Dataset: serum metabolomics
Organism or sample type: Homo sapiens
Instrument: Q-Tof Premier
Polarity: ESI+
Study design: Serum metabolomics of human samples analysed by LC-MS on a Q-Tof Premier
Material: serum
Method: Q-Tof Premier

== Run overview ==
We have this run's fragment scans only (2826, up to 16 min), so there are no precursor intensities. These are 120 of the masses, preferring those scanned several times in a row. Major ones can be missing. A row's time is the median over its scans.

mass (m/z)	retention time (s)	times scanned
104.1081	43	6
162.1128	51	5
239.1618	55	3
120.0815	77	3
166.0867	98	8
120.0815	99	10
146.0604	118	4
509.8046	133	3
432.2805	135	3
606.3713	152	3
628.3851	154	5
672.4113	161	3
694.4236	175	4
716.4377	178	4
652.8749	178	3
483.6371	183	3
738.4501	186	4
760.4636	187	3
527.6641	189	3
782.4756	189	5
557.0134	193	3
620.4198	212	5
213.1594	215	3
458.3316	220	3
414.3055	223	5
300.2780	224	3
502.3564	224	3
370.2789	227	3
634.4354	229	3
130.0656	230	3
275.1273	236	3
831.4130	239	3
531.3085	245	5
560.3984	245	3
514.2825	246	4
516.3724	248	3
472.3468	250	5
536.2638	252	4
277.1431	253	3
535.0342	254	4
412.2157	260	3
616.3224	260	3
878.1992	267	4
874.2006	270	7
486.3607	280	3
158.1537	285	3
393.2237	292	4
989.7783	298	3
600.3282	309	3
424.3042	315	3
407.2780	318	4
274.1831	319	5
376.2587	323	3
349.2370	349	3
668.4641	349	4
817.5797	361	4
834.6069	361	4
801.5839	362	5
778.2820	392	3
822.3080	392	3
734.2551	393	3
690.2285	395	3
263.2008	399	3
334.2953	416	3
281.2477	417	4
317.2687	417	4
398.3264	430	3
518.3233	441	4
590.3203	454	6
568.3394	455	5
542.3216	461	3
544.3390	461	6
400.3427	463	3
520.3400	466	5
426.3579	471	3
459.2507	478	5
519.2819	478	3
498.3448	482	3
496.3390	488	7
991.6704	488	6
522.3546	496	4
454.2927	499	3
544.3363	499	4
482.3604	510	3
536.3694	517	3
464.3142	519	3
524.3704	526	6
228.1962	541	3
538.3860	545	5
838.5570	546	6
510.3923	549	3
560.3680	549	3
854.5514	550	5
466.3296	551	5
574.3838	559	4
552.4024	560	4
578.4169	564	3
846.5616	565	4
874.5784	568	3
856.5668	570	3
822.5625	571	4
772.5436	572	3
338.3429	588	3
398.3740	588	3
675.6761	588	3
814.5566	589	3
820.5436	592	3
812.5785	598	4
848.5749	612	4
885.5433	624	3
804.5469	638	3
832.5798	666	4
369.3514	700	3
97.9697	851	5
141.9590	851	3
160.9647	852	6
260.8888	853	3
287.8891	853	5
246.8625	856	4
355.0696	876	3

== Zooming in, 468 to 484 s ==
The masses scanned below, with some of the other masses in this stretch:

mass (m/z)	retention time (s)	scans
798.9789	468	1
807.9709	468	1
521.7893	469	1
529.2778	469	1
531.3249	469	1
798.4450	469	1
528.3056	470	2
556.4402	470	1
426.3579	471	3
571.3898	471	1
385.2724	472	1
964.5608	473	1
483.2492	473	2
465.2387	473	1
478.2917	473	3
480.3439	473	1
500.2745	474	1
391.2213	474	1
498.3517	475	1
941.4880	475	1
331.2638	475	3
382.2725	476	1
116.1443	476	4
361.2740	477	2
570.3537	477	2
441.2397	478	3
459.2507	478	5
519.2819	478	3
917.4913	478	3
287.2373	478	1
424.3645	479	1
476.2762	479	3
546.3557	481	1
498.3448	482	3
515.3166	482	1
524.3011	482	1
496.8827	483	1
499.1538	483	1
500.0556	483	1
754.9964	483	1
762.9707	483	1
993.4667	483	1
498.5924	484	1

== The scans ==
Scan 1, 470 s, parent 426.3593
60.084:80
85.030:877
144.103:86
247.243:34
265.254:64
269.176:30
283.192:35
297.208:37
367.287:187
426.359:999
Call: Ion formula C25H48NO4+; adduct and structure open.

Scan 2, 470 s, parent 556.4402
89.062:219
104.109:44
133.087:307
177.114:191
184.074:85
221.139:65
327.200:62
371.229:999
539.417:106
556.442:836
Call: [M+NH4]+ of C28H58O9; a weak lead is Octaethylene glycol monododecyl ether, CCCCCCCCCCCCOCCOCCOCCOCCOCCOCCOCCOCCO or something close to it. Estimated probability 0.70. Likely class: Organooxygen compounds.
Assigned peaks:
- 556.442 C28H62NO9+ precursor
- 539.417 C28H59O9+ loss of NH3
- 371.229 C16H35O9+
- 221.139 C10H21O5+
- 177.114 C8H17O4+
- 133.087 C6H13O3+

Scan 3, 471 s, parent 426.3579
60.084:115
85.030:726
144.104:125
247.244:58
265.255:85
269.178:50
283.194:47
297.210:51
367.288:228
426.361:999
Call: [M+H]+ of CAR 18:1, C25H47NO4; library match, given at the level the spectrum supports. Class: acylcarnitine.
Assigned peaks:
- 426.361 C25H48NO4+ precursor
- 367.288 C22H39O4+ loss of C3H9N
- 283.194 C16H27O4+
- 269.178 C15H25O4+
- 265.255 C18H33O+
- 247.244 C18H31+
- 144.104 C7H14NO2+

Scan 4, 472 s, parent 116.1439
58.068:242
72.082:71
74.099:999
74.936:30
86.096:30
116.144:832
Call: Tentative composition C7H18N+. Some main peaks are unassigned, so the spectrum may be mixed.

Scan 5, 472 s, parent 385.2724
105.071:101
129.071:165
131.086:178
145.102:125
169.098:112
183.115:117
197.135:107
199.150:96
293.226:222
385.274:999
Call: Tentative composition C25H37O3+.

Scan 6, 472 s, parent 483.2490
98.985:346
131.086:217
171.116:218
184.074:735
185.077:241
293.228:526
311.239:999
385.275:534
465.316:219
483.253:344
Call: Mass differences fit H3PO4 to 385.275. Low-mass fragments fit 131.086 C10H11+.

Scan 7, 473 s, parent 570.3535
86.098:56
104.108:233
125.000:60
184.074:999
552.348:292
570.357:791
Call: lysophosphatidylcholine; LPC 22:5; C30H52NO7P; [M+H]+.
Assigned peaks:
- 570.357 C30H53NO7P+ precursor
- 552.348 C30H51NO6P+ loss of H2O
- 184.074 C5H15NO4P+
- 125.000 C2H6O4P+
- 104.108 C5H14NO+
- 86.098 C5H12N+

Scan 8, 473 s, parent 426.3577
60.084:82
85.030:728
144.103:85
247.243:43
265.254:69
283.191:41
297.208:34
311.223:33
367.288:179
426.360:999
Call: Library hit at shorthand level: CAR 18:1 | C25H47NO4 | [M+H]+. The chain is known only by its carbons and double bonds. Compound class: acylcarnitine.
Assigned peaks:
- 426.360 C25H48NO4+ precursor
- 367.288 C22H39O4+ loss of C3H9N
- 311.223 C18H31O4+
- 297.208 C17H29O4+
- 283.191 C16H27O4+
- 265.254 C18H33O+
- 247.243 C18H31+
- 144.103 C7H14NO2+
- 85.030 C4H5O2+

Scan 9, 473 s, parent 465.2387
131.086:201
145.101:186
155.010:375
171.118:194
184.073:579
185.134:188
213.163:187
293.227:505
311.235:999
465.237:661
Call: Low-mass fragments fit 171.118 C13H15+, 131.086 C10H11+. Formula candidates: C25H38O6P+, score 0.14; C27H33N2O5+, score 0.14.

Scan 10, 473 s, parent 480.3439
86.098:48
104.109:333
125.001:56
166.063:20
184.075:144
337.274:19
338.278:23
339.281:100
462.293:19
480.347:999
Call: Ion formula C24H51NO6P+; adduct and structure open. Estimated probability 1.00. Likely class: Glycerophospholipids.
Assigned peaks:
- 480.347 C24H51NO6P+ precursor
- 337.274 C21H37O3+
- 184.075 C5H15NO4P+
- 166.063 C5H13NO3P+
- 125.001 C2H6O4P+
- 104.109 C5H14NO+
- 86.098 C5H12N+

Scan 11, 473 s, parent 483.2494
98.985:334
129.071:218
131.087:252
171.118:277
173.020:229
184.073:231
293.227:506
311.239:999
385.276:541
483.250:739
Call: Ion formula C23H41NaO7P+; adduct and structure open. Another ion of the same compound would help confirm this. Estimated probability 0.94.
Assigned peaks:
- 483.250 C23H41NaO7P+ precursor
- 385.276 C23H38NaO3+ loss of H3PO4
- 311.239 C22H31O+
- 171.118 C13H15+
- 131.087 C10H11+
- 129.071 C10H9+

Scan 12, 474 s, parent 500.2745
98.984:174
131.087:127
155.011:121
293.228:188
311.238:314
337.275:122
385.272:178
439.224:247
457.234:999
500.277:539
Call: Probably LPE 18:2, C23H44NO7P, as [M+Na]+. A better scan would help confirm this. Estimated probability 0.71.
Assigned peaks:
- 500.277 C23H44NNaO7P+ precursor
- 457.234 C21H39NaO7P+ loss of C2H5N
- 439.224 C21H37NaO6P+ loss of C2H7NO
- 385.272 C18H42O6P+
- 293.228 C22H29+
- 131.087 C10H11+

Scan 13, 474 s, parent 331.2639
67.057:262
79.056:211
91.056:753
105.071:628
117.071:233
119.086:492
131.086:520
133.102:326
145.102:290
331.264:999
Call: C22H35O2+; most likely C22H34O2 as [M+H]+. No structure assigned. Estimated probability 0.80. Likely class: Fatty Acyls.
Assigned peaks:
- 331.264 C22H35O2+ precursor
- 145.102 C11H13+
- 133.102 C10H13+
- 131.086 C10H11+
- 119.086 C9H11+
- 117.071 C9H9+
- 105.071 C8H9+
- 91.056 C7H7+

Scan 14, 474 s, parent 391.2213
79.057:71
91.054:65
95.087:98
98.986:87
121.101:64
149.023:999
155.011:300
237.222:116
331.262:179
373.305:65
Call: Low-mass fragments fit 95.087 C7H11+. Formula candidates: C21H31N2O5+, score 0.17. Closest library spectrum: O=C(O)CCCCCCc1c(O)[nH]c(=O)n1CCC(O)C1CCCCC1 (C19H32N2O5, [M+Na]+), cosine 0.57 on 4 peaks; too weak to name it.

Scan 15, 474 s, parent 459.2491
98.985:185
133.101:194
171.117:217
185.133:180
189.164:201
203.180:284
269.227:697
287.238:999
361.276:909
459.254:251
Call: A weak lead: LPA 20:4, C23H39O7P, [M+H]+. Estimated probability 0.64.
Assigned peaks:
- 459.254 C23H40O7P+ precursor
- 361.276 C23H37O3+ loss of H3PO4
- 287.238 C20H31O+
- 269.227 C20H29+
- 203.180 C15H23+
- 189.164 C14H21+
- 185.133 C14H17+
- 171.117 C13H15+
- 133.101 C10H13+
- 98.985 H4O4P+

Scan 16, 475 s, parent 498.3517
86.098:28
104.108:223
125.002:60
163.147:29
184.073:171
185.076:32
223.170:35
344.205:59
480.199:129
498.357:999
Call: C24H53NO7P+; most likely C24H52NO7P as [M+H]+. No structure assigned. Estimated probability 0.71. Likely class: Glycerophospholipids.
Assigned peaks:
- 498.357 C24H53NO7P+ precursor
- 223.170 C14H23O2+
- 184.073 C5H15NO4P+
- 125.002 C2H6O4P+
- 104.108 C5H14NO+
- 86.098 C5H12N+
Ranked candidates:
- CCCCCCCCCCCCCCCCOOCC(O)COP(=O)([O-])OCC[N+](C)(C)C as [M+H]+: 0.34
- CCCCCCCCCCCCCCCCOCC(COP(=O)(O)OCC[N+](C)(C)C)OO as [M]+: 0.09
- 1-O-(1-hydroxyhexadecyl)-glycero-3-phosphocholine, CCCCCCCCCCCCCCCC(O)OCC(O)COP(=O)([O-])OCC[N+](C)(C)C as [M+H]+: 0.08
- not listed: 0.49

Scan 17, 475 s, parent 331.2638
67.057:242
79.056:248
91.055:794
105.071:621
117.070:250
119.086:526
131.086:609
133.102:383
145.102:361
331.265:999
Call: Ion formula C22H35O2+; adduct and structure open. Estimated probability 1.00. Likely class: Fatty Acyls.
Assigned peaks:
- 331.265 C22H35O2+ precursor
- 145.102 C11H13+
- 133.102 C10H13+
- 131.086 C10H11+
- 119.086 C9H11+
- 117.070 C9H9+
- 105.071 C8H9+
- 91.055 C7H7+
- 79.056 C6H7+

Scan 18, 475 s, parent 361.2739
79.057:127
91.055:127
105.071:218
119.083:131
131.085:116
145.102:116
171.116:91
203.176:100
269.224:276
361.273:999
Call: Ion formula C23H37O3+; adduct and structure open.

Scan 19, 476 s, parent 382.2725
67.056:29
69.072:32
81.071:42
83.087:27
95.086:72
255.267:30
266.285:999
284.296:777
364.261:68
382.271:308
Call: C18H40NO5P, seen as [M+H]+: SPBP 18:0;O2. Only the carbons, unsaturation and extra oxygens of the chain are known. (sphingoid base phosphate).
Assigned peaks:
- 382.271 C18H41NO5P+ precursor
- 364.261 C18H39NO4P+ loss of H2O
- 284.296 C18H38NO+ loss of H3PO4
- 255.267 C17H35O+
- 95.086 C7H11+
- 81.071 C6H9+

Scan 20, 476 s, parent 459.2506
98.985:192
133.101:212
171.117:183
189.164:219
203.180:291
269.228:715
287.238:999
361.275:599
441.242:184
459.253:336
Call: A weak lead: LPA 20:4, C23H39O7P, [M+H]+. Estimated probability 0.64.
Assigned peaks:
- 459.253 C23H40O7P+ precursor
- 441.242 C23H38O6P+ loss of H2O
- 361.275 C23H37O3+ loss of H3PO4
- 287.238 C20H31O+
- 269.228 C20H29+
- 203.180 C15H23+
- 189.164 C14H21+
- 171.117 C13H15+
- 133.101 C10H13+
- 98.985 H4O4P+

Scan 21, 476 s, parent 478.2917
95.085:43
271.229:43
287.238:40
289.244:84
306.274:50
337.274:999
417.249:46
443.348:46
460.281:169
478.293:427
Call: Comes out with scan 12, and the two masses fit one molecule, C23H44NO7P, as [M+Na]+ there and [M+H]+ here. Level 3: LPE 18:2 | C23H44NO7P | [M+H]+. The chain is known only by its carbons and double bonds.
Assigned peaks:
- 478.293 C23H45NO7P+ precursor
- 460.281 C23H43NO6P+ loss of H2O
- 337.274 C21H37O3+
- 287.238 C20H31O+
- 271.229 C16H31O3+
- 95.085 C7H11+

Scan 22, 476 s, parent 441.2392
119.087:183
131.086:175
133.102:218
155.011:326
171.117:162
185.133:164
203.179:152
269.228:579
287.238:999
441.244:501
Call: Appears at about the same time as scan 15, and together they fit one molecule, C23H39O7P, as [M+H]+ there and [M+H-H2O]+ here. A weak lead: LPA 20:4, C23H39O7P, [M+H-H2O]+. Another ion of the same compound would help confirm this. Estimated probability 0.52.
Assigned peaks:
- 441.244 C23H38O6P+ precursor
- 287.238 C20H31O+
- 269.228 C20H29+
- 203.179 C15H23+
- 185.133 C14H17+
- 171.117 C13H15+
- 155.011 C3H8O5P+
- 133.102 C10H13+
- 131.086 C10H11+
- 119.087 C9H11+

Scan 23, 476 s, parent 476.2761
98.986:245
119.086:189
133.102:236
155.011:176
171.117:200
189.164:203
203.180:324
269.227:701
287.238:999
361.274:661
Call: Elutes with scan 15, and together they fit one molecule, C23H39O7P, as [M+H]+ there and [M+NH4]+ here. The ion is then C23H43NO7P+.
Assigned peaks:
- 287.238 C20H31O+
- 269.227 C20H29+
- 203.180 C15H23+
- 189.164 C14H21+
- 171.117 C13H15+
- 155.011 C3H8O5P+
- 133.102 C10H13+
- 119.086 C9H11+
- 98.986 H4O4P+

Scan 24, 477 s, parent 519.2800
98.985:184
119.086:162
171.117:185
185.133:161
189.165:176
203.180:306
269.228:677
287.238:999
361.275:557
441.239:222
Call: Low-mass fragments fit 119.086 C9H11+.

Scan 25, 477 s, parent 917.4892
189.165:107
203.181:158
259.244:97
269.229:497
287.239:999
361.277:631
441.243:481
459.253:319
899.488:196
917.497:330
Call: Elutes with scan 15, and together they fit one molecule, C23H39O7P, as [M+H]+ there and [2M+H]+ here. So this ion is probably C46H79O14P2+.
Assigned peaks:
- 917.497 C46H79O14P2+ precursor
- 899.488 C46H77O13P2+ loss of H2O
- 287.239 C20H31O+
- 269.229 C20H29+
- 259.244 C19H31+
- 203.181 C15H23+
- 189.165 C14H21+

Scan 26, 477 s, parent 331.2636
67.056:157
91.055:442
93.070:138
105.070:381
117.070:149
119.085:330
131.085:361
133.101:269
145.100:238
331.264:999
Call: Ion formula C22H35O2+; adduct and structure open. Estimated probability 1.00. Likely class: Fatty Acyls.
Assigned peaks:
- 331.264 C22H35O2+ precursor
- 133.101 C10H13+
- 131.085 C10H11+
- 119.085 C9H11+
- 117.070 C9H9+
- 105.070 C8H9+
- 93.070 C7H9+
- 91.055 C7H7+

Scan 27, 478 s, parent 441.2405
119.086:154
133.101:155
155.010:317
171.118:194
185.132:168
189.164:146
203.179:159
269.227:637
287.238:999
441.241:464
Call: Elutes with scan 15, and the two masses fit one molecule, C23H39O7P, as [M+H]+ there and [M+H-H2O]+ here. A weak lead: LPA 20:4, C23H39O7P, [M+H-H2O]+. Another ion of the same compound would help confirm this. Estimated probability 0.52.
Assigned peaks:
- 441.241 C23H38O6P+ precursor
- 287.238 C20H31O+
- 269.227 C20H29+
- 203.179 C15H23+
- 189.164 C14H21+
- 185.132 C14H17+
- 171.118 C13H15+
- 155.010 C3H8O5P+
- 133.101 C10H13+
- 119.086 C9H11+

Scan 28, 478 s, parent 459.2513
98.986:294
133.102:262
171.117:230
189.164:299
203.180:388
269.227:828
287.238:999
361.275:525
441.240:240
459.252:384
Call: A weak lead: LPA 20:4, C23H39O7P, [M+H]+. Estimated probability 0.64.
Assigned peaks:
- 459.252 C23H40O7P+ precursor
- 441.240 C23H38O6P+ loss of H2O
- 361.275 C23H37O3+ loss of H3PO4
- 287.238 C20H31O+
- 269.227 C20H29+
- 203.180 C15H23+
- 189.164 C14H21+
- 171.117 C13H15+
- 133.102 C10H13+
- 98.986 H4O4P+

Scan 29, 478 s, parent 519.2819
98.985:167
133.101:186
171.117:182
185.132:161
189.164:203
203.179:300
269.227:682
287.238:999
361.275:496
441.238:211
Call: Tentative composition C24H49KO7P+. Another ion of the same compound would help confirm this. Estimated probability 0.51.
Assigned peaks:
- 361.275 C23H37O3+
- 269.227 C20H29+
- 203.179 C15H23+
- 189.164 C14H21+
- 185.132 C14H17+
- 171.117 C13H15+
- 133.101 C10H13+

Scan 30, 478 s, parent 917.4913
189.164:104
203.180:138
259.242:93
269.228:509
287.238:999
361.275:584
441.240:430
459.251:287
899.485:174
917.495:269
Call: Elutes with scan 15, and together they fit one molecule, C23H39O7P, as [M+H]+ there and [2M+H]+ here. The ion is then C46H79O14P2+.
Assigned peaks:
- 917.495 C46H79O14P2+ precursor
- 899.485 C46H77O13P2+ loss of H2O
- 361.275 C23H37O3+
- 287.238 C20H31O+
- 269.228 C20H29+
- 259.242 C19H31+
- 203.180 C15H23+
- 189.164 C14H21+

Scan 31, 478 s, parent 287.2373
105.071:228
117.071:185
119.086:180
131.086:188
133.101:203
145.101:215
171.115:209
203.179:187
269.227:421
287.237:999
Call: Ion formula C20H31O+; adduct and structure open. Estimated probability 1.00.
Assigned peaks:
- 287.237 C20H31O+ precursor
- 269.227 C20H29+ loss of H2O
- 203.179 C15H23+ loss of C5H8O
- 145.101 C11H13+
- 133.101 C10H13+
- 131.086 C10H11+
- 119.086 C9H11+
- 117.071 C9H9+
- 105.071 C8H9+

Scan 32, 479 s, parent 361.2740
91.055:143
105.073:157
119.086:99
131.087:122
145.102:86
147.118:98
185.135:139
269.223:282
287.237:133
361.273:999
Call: Ion formula C23H37O3+; adduct and structure open. Estimated probability 1.00.
Assigned peaks:
- 361.273 C23H37O3+ precursor
- 287.237 C20H31O+ loss of C3H6O2
- 185.135 C14H17+
- 147.118 C11H15+
- 145.102 C11H13+
- 131.087 C10H11+
- 119.086 C9H11+
- 91.055 C7H7+

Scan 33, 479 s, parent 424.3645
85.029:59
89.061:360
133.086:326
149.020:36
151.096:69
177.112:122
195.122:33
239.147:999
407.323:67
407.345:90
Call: Ion formula C22H50NO6+; adduct and structure open.

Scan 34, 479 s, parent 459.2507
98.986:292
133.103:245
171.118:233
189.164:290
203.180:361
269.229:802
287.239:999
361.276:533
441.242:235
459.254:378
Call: A weak lead: LPA 20:4, C23H39O7P, [M+H]+. Estimated probability 0.64.
Assigned peaks:
- 459.254 C23H40O7P+ precursor
- 441.242 C23H38O6P+ loss of H2O
- 361.276 C23H37O3+ loss of H3PO4
- 287.239 C20H31O+
- 269.229 C20H29+
- 203.180 C15H23+
- 189.164 C14H21+
- 171.118 C13H15+
- 133.103 C10H13+
- 98.986 H4O4P+

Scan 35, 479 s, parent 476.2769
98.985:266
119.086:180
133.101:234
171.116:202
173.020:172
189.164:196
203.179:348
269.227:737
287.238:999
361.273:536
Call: Elutes with scan 15, and the two masses fit one molecule, C23H39O7P, as [M+H]+ there and [M+NH4]+ here. So this ion is probably C23H43NO7P+.
Assigned peaks:
- 287.238 C20H31O+
- 269.227 C20H29+
- 203.179 C15H23+
- 189.164 C14H21+
- 173.020 C3H10O6P+
- 171.116 C13H15+
- 133.101 C10H13+
- 119.086 C9H11+
- 98.985 H4O4P+

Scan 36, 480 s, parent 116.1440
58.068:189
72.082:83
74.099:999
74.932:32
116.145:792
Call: Tentative composition C7H18N+. Some main peaks are unassigned, so the spectrum may be mixed.

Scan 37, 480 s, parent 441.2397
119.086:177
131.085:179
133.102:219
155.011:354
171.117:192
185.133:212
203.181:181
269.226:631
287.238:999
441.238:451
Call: Appears at about the same time as scan 15, and together they fit one molecule, C23H39O7P, as [M+H]+ there and [M+H-H2O]+ here. A weak lead: LPA 20:4, C23H39O7P, [M+H-H2O]+. Another ion of the same compound would help confirm this. Estimated probability 0.52.
Assigned peaks:
- 441.238 C23H38O6P+ precursor
- 287.238 C20H31O+
- 269.226 C20H29+
- 203.181 C15H23+
- 185.133 C14H17+
- 171.117 C13H15+
- 155.011 C3H8O5P+
- 133.102 C10H13+
- 131.085 C10H11+
- 119.086 C9H11+

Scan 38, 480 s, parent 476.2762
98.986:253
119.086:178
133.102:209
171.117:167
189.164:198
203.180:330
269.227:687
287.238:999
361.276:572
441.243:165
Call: Comes out with scan 15, and the two masses fit one molecule, C23H39O7P, as [M+H]+ there and [M+NH4]+ here. That would make the ion C23H43NO7P+.
Assigned peaks:
- 441.243 C23H38O6P+ loss of H2O + NH3
- 287.238 C20H31O+
- 269.227 C20H29+
- 203.180 C15H23+
- 189.164 C14H21+
- 171.117 C13H15+
- 133.102 C10H13+
- 119.086 C9H11+
- 98.986 H4O4P+

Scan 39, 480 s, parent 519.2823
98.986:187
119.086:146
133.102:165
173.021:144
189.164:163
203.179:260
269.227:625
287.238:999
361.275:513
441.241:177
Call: Mass differences fit C6H6 to 441.241. Low-mass fragments fit 133.102 C10H13+, 119.086 C9H11+.

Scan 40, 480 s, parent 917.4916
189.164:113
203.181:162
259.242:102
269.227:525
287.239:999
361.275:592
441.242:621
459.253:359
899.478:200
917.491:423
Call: Comes out with scan 15, and together they fit one molecule, C23H39O7P, as [M+H]+ there and [2M+H]+ here. The ion is then C46H79O14P2+.
Assigned peaks:
- 917.491 C46H79O14P2+ precursor
- 361.275 C23H37O3+
- 287.239 C20H31O+
- 269.227 C20H29+
- 259.242 C19H31+
- 203.181 C15H23+
- 189.164 C14H21+

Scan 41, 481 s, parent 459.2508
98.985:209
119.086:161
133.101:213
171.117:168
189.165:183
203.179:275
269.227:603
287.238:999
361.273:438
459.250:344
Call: A weak lead: LPA 20:4, C23H39O7P, [M+H]+. Estimated probability 0.64.
Assigned peaks:
- 459.250 C23H40O7P+ precursor
- 361.273 C23H37O3+ loss of H3PO4
- 287.238 C20H31O+
- 269.227 C20H29+
- 203.179 C15H23+
- 189.165 C14H21+
- 171.117 C13H15+
- 133.101 C10H13+
- 119.086 C9H11+
- 98.985 H4O4P+

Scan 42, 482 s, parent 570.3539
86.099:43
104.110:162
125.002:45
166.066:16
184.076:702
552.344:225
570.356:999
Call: Probably LPC 22:5, C30H52NO7P, as [M+H]+. Estimated probability 0.90.
Assigned peaks:
- 570.356 C30H53NO7P+ precursor
- 552.344 C30H51NO6P+ loss of H2O
- 125.002 C2H6O4P+

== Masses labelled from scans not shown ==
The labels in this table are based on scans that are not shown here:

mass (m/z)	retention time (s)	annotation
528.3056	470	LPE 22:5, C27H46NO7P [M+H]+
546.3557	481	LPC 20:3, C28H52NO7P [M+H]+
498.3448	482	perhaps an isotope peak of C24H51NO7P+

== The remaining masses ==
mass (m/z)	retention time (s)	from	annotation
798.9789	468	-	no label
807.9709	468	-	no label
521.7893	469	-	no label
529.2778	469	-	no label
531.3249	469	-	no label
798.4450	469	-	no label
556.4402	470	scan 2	tentatively Octaethylene glycol monododecyl ether or an isomer, C28H58O9 [M+NH4]+, usually a lab contaminant
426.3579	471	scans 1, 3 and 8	putatively CAR 18:1, C25H47NO4 [M+H]+
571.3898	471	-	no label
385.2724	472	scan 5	tentatively C25H37O3+
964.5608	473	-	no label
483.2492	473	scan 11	probably C23H41NaO7P+
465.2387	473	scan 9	no label
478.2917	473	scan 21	LPE 18:2, C23H44NO7P [M+H]+
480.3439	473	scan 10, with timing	probably [M+H-H2O]+ of the molecule that gives 498.3517 (C24H52NO7P)
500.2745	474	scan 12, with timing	probably [M+Na]+ of the molecule that gives 478.2917 (LPE 18:2)
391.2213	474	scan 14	no label
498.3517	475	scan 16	probably C24H52NO7P [M+H]+
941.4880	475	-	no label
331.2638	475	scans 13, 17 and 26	probably C22H34O2 [M+H]+
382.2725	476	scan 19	putatively SPBP 18:0;O2, C18H40NO5P [M+H]+
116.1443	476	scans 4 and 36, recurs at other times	tentatively C7H18N+ (the spectrum may be mixed) (perhaps background, or a peak's tail)
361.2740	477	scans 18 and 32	probably C23H37O3+
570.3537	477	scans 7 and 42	LPC 22:5, C30H52NO7P [M+H]+
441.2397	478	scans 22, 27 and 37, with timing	probably [M+H-H2O]+ of the molecule that gives 459.2507 (tentatively LPA 20:4)
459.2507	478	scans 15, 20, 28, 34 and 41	tentatively LPA 20:4, C23H39O7P [M+H]+
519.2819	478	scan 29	tentatively C24H49KO7P+
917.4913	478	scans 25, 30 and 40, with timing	probably [2M+H]+ of the molecule that gives 459.2507 (tentatively LPA 20:4)
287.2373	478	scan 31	C20H31O+
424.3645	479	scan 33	probably C22H50NO6+
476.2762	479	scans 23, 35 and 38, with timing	probably [M+NH4]+ of the molecule that gives 459.2507 (tentatively LPA 20:4)
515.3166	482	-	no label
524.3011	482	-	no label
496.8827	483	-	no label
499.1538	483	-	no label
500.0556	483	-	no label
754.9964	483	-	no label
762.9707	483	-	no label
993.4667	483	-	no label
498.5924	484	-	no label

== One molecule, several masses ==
- At 473 s, 2 masses probably come from one molecule, LPE 18:2 (C23H44NO7P): 478.2917 [M+H]+ and 500.2745 [M+Na]+.
- At 475 s, 2 masses probably come from one molecule, C24H52NO7P: 498.3517 [M+H]+ and 480.3439 [M+H-H2O]+.
- At 478 s, 4 masses probably come from one molecule, tentatively LPA 20:4 (C23H39O7P): 459.2507 [M+H]+, 476.2762 [M+NH4]+, 441.2397 [M+H-H2O]+ and 917.4913 [2M+H]+.